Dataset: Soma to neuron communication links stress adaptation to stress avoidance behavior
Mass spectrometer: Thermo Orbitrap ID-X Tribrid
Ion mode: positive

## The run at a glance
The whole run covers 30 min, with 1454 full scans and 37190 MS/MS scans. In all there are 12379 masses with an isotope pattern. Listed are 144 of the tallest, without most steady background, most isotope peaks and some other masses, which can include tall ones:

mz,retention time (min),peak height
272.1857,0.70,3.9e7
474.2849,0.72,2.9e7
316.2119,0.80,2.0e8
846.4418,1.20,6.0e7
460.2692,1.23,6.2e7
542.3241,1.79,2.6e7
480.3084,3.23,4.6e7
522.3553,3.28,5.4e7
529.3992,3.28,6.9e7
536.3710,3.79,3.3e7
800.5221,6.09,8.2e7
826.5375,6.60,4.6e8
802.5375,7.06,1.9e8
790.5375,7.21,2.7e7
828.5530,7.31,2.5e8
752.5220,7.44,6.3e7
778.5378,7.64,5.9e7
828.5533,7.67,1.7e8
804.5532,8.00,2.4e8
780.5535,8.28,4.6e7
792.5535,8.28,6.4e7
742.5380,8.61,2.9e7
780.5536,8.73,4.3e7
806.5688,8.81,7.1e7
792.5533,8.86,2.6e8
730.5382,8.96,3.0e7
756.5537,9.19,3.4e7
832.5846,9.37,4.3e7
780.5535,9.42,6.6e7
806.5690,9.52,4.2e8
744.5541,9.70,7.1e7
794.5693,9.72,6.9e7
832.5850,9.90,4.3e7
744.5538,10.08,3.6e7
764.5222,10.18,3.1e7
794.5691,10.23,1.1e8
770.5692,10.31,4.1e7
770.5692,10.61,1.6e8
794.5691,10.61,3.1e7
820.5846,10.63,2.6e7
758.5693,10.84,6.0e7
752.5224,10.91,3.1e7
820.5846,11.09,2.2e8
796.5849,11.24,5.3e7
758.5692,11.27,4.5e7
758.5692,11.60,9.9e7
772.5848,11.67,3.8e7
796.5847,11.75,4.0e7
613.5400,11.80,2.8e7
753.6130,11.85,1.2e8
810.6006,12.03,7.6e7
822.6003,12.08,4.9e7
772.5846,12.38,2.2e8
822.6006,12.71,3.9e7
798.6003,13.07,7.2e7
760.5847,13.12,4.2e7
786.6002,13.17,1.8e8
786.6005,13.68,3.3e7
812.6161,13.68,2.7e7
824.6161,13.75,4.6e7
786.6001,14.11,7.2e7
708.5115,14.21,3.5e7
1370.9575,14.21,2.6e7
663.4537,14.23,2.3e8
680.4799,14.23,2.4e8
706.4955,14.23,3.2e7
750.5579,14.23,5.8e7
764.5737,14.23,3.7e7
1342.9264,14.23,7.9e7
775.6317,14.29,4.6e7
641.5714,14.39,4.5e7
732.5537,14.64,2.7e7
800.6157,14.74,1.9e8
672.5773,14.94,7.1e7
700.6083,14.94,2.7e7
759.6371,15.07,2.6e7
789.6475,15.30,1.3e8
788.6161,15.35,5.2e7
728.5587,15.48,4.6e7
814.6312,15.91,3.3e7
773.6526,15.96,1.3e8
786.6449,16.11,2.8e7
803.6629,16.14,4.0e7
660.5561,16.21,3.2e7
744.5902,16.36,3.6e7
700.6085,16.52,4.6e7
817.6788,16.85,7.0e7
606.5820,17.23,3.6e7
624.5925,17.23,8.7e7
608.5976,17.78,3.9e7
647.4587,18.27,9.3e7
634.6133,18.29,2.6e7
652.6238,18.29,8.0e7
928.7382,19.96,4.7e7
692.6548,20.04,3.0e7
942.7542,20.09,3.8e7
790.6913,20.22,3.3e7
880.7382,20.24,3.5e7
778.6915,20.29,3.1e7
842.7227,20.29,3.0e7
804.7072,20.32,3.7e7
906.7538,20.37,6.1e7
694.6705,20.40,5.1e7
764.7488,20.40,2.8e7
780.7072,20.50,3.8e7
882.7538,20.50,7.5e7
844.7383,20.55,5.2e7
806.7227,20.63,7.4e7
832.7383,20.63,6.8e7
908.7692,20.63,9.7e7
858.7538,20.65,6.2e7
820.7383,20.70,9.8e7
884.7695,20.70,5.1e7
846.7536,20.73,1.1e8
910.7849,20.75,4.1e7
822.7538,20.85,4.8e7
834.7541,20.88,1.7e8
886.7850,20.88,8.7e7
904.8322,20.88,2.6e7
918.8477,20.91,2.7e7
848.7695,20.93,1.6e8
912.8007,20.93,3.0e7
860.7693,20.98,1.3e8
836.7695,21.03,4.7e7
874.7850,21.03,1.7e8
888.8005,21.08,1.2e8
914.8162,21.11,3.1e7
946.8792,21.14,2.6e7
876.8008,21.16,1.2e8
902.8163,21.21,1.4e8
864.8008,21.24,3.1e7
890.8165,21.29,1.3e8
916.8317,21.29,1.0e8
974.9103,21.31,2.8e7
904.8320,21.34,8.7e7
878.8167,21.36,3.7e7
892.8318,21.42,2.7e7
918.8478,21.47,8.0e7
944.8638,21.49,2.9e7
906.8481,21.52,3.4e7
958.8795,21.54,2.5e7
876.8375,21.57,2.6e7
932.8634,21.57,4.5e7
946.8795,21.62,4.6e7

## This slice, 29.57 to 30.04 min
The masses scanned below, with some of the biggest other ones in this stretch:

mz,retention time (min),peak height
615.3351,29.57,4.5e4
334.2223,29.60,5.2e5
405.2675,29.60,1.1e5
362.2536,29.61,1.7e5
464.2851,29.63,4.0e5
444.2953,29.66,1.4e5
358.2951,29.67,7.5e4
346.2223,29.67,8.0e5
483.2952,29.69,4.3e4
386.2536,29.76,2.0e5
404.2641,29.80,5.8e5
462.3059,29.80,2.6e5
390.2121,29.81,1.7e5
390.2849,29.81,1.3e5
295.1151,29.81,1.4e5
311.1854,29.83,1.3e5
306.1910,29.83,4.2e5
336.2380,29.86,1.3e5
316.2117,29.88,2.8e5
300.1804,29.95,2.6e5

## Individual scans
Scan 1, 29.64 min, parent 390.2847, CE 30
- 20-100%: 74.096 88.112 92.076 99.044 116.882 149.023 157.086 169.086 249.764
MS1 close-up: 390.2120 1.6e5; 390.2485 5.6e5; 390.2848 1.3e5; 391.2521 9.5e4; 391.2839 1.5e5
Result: Best ion formula, uncertain: C20H40NO6+. This ion alone may not settle the call. The spectrum may be mixed.
Peak assignments: 169.086 = C9H13O3+; 157.086 = C8H13O3+; 149.023 = C8H5O3+; 99.044 = C5H7O2+; 88.112 = C5H14N+; 74.096 = C4H12N+

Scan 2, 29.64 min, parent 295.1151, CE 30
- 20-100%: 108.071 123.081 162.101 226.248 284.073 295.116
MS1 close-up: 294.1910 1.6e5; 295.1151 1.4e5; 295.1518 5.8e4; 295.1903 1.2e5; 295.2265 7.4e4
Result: The ion is C13H20NaO6+. This ion alone may not settle the call. The spectrum may be mixed.

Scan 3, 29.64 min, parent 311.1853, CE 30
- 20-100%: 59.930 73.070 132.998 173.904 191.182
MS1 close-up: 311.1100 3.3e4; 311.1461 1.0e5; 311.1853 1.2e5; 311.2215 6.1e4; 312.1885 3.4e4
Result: Best ion formula, uncertain: C17H27O5+. This ion alone may not settle the call. Much of the strong signal is not assigned to this ion. The spectrum may be mixed.

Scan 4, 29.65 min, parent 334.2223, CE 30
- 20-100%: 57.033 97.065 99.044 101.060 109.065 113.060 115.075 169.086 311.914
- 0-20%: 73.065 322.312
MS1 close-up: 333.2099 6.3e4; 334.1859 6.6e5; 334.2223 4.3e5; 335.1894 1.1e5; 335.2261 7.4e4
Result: Likely formula C16H28O6 ([M+NH4]+, ion C16H32NO6+). The spectrum may be mixed.
Peak assignments: 169.086 = C9H13O3+; 115.075 = C6H11O2+; 113.060 = C6H9O2+; 109.065 = C7H9O+; 101.060 = C5H9O2+; 99.044 = C5H7O2+; 97.065 = C6H9O+; 73.065 = C4H9O+; 57.033 = C3H5O+

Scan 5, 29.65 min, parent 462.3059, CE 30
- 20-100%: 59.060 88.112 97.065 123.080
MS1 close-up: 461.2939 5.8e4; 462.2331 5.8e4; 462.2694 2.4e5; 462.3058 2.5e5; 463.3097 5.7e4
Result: Best ion formula, uncertain: C23H44NO8+. This ion alone may not settle the call. The spectrum may be mixed.
Peak assignments: 123.080 = C8H11O+; 97.065 = C6H9O+; 88.112 = C5H14N+

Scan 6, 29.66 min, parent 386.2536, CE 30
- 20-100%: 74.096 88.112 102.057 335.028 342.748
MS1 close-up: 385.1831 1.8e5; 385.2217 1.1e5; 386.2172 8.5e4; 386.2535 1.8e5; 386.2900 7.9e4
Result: Best ion formula, uncertain: C20H36NO6+. The spectrum may be mixed.
Peak assignments: 88.112 = C5H14N+; 74.096 = C4H12N+

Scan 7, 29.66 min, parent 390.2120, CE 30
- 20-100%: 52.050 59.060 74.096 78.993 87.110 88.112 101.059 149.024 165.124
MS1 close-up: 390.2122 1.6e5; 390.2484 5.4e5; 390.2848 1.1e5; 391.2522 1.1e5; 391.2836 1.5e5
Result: Best ion formula, uncertain: C18H32NO8+. A better scan would help confirm this. The spectrum may be mixed.

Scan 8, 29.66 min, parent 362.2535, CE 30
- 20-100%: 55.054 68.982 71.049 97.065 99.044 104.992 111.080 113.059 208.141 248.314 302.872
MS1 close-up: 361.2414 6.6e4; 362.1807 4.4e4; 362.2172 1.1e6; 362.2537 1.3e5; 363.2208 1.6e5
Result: Best ion formula, uncertain: C18H36NO6+. The spectrum may be mixed.
Peak assignments: 113.059 = C6H9O2+; 111.080 = C7H11O+; 99.044 = C5H7O2+; 97.065 = C6H9O+; 71.049 = C4H7O+; 55.054 = C4H7+

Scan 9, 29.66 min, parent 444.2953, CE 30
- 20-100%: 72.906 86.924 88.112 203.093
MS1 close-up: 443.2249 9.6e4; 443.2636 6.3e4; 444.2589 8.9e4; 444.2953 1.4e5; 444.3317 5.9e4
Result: Best ion formula, uncertain: C23H42NO7+. A better scan would help confirm this. The spectrum may be mixed.
Peak assignments: 203.093 = C12H13NO2+•; 88.112 = C5H14N+

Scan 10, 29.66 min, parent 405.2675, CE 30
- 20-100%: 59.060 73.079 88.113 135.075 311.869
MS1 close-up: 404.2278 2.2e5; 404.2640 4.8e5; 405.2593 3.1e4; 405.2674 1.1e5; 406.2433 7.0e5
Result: Best ion formula, uncertain: C20H38NO7+. What was isolated is the M+1 isotope of that ion. The spectrum may be mixed.

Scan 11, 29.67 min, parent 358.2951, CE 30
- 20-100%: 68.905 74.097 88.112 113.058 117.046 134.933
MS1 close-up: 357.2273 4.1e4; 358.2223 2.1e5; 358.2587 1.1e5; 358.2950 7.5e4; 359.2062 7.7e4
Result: The ion is C20H40NO4+.
Peak assignments: 88.112 = C5H14N+; 74.097 = C4H12N+

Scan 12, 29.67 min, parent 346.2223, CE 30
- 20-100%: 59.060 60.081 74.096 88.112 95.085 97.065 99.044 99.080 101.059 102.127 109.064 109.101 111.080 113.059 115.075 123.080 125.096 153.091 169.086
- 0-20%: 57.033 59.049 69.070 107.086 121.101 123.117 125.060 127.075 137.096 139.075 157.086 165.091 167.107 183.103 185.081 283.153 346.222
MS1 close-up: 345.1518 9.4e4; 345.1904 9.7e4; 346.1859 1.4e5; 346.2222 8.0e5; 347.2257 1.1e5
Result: Best ion formula, uncertain: C17H32NO6+. A better scan would help confirm this.
Peak assignments: 346.222 = precursor; 283.153 = C15H23O5+; 185.081 = C9H13O4+; 169.086 = C9H13O3+; 167.107 = C10H15O2+; 165.091 = C10H13O2+; 157.086 = C8H13O3+; 153.091 = C9H13O2+; 139.075 = C8H11O2+; 137.096 = C9H13O+; 127.075 = C7H11O2+; 125.096 = C8H13O+; 125.060 = C7H9O2+; 123.117 = C9H15+; 123.080 = C8H11O+; 121.101 = C9H13+; 115.075 = C6H11O2+; 113.059 = C6H9O2+; 111.080 = C7H11O+; 109.101 = C8H13+; 109.064 = C7H9O+; 107.086 = C8H11+; 102.127 = C6H16N+; 101.059 = C5H9O2+; 99.080 = C6H11O+; 99.044 = C5H7O2+; 97.065 = C6H9O+; 95.085 = C7H11+; 88.112 = C5H14N+; 74.096 = C4H12N+; 69.070 = C5H9+; 60.081 = C3H10N+; 59.049 = C3H7O+; 57.033 = C3H5O+

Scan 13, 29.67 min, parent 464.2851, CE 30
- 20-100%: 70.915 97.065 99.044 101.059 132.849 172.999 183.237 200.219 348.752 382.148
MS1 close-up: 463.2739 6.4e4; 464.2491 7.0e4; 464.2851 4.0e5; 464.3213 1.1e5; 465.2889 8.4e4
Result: Best ion formula, uncertain: C22H42NO9+. This ion alone may not settle the call. Much of the strong signal is not assigned to this ion.

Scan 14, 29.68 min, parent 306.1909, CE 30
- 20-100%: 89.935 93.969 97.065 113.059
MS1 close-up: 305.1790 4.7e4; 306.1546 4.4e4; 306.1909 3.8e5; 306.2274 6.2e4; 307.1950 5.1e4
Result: Best ion formula, uncertain: C14H28NO6+. A better scan would help confirm this.
Peak assignments: 113.059 = C6H9O2+; 97.065 = C6H9O+

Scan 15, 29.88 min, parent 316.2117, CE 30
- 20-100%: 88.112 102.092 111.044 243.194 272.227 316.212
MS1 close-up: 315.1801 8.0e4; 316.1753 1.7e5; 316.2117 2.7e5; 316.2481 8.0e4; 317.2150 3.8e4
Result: The ion is C16H30NO5+.
Peak assignments: 316.212 = precursor; 243.194 = C14H27O3+; 111.044 = C6H7O2+; 102.092 = C5H12NO+; 88.112 = C5H14N+

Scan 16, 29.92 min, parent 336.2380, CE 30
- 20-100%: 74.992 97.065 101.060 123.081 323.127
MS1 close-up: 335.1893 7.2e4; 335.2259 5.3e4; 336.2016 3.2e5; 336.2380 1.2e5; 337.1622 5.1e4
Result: The ion is C16H34NO6+.
Peak assignments: 123.081 = C8H11O+; 101.060 = C5H9O2+; 97.065 = C6H9O+

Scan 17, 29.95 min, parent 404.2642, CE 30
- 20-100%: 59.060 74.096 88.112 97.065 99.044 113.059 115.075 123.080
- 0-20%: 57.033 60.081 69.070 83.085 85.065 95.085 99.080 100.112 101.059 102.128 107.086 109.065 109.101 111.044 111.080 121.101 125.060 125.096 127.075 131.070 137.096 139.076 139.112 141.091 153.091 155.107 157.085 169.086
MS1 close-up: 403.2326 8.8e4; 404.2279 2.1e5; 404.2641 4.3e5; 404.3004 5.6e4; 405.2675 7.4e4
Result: Best ion formula, uncertain: C20H38NO7+.
Peak assignments: 169.086 = C9H13O3+; 157.085 = C8H13O3+; 155.107 = C9H15O2+; 153.091 = C9H13O2+; 141.091 = C8H13O2+; 139.112 = C9H15O+; 139.076 = C8H11O2+; 137.096 = C9H13O+; 131.070 = C6H11O3+; 127.075 = C7H11O2+; 125.096 = C8H13O+; 125.060 = C7H9O2+; 123.080 = C8H11O+; 121.101 = C9H13+; 115.075 = C6H11O2+; 113.059 = C6H9O2+; 111.080 = C7H11O+; 111.044 = C6H7O2+; 109.101 = C8H13+; 109.065 = C7H9O+; 107.086 = C8H11+; 102.128 = C6H16N+; 101.059 = C5H9O2+; 100.112 = C6H14N+; 99.080 = C6H11O+; 99.044 = C5H7O2+; 97.065 = C6H9O+; 95.085 = C7H11+; 88.112 = C5H14N+; 85.065 = C5H9O+; 83.085 = C6H11+; 74.096 = C4H12N+; 69.070 = C5H9+; 60.081 = C3H10N+; 57.033 = C3H5O+

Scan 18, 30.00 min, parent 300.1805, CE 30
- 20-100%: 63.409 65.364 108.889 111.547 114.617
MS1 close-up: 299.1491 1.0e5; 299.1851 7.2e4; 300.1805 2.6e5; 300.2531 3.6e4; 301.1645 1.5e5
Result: Best ion formula, uncertain: C15H26NO5+. A better scan would help confirm this. Much of the strong signal is not assigned to this ion.

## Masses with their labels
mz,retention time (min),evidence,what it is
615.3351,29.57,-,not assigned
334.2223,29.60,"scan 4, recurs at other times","probably C16H28O6 [M+NH4]+ (the spectrum may be mixed) (perhaps background, or a peak's tail)"
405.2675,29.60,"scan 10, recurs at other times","perhaps an isotope peak of C20H38NO7+ (perhaps background, or a peak's tail)"
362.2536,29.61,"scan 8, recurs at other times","tentatively C18H36NO6+ (the spectrum may be mixed) (perhaps background, or a peak's tail)"
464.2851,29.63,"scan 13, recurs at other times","tentatively C22H42NO9+ (the spectrum may be mixed) (perhaps background, or a peak's tail)"
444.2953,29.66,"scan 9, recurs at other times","tentatively C23H42NO7+ (the spectrum may be mixed) (perhaps background, or a peak's tail)"
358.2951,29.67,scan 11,C20H40NO4+
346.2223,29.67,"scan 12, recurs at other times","tentatively C17H32NO6+ (perhaps background, or a peak's tail)"
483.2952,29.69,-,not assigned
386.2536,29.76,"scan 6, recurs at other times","tentatively C20H36NO6+ (the spectrum may be mixed) (perhaps background, or a peak's tail)"
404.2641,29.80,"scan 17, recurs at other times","tentatively C20H38NO7+ (perhaps background, or a peak's tail)"
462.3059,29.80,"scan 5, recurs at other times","tentatively C23H44NO8+ (the spectrum may be mixed) (perhaps background, or a peak's tail)"
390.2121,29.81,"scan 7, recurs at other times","tentatively C18H32NO8+ (the spectrum may be mixed) (perhaps background, or a peak's tail)"
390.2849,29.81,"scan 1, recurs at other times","tentatively C20H40NO6+ (the spectrum may be mixed) (perhaps background, or a peak's tail)"
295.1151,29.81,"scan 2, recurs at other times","probably C13H20NaO6+ (the spectrum may be mixed) (perhaps background, or a peak's tail)"
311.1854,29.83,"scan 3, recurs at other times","tentatively C17H27O5+ (the spectrum may be mixed) (perhaps background, or a peak's tail)"
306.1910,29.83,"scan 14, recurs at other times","tentatively C14H28NO6+ (perhaps background, or a peak's tail)"
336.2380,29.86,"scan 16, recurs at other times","C16H34NO6+ (perhaps background, or a peak's tail)"
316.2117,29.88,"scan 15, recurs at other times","C16H30NO5+ (perhaps background, or a peak's tail)"
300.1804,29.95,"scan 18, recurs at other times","tentatively C15H26NO5+ (the spectrum may be mixed) (perhaps background, or a peak's tail)"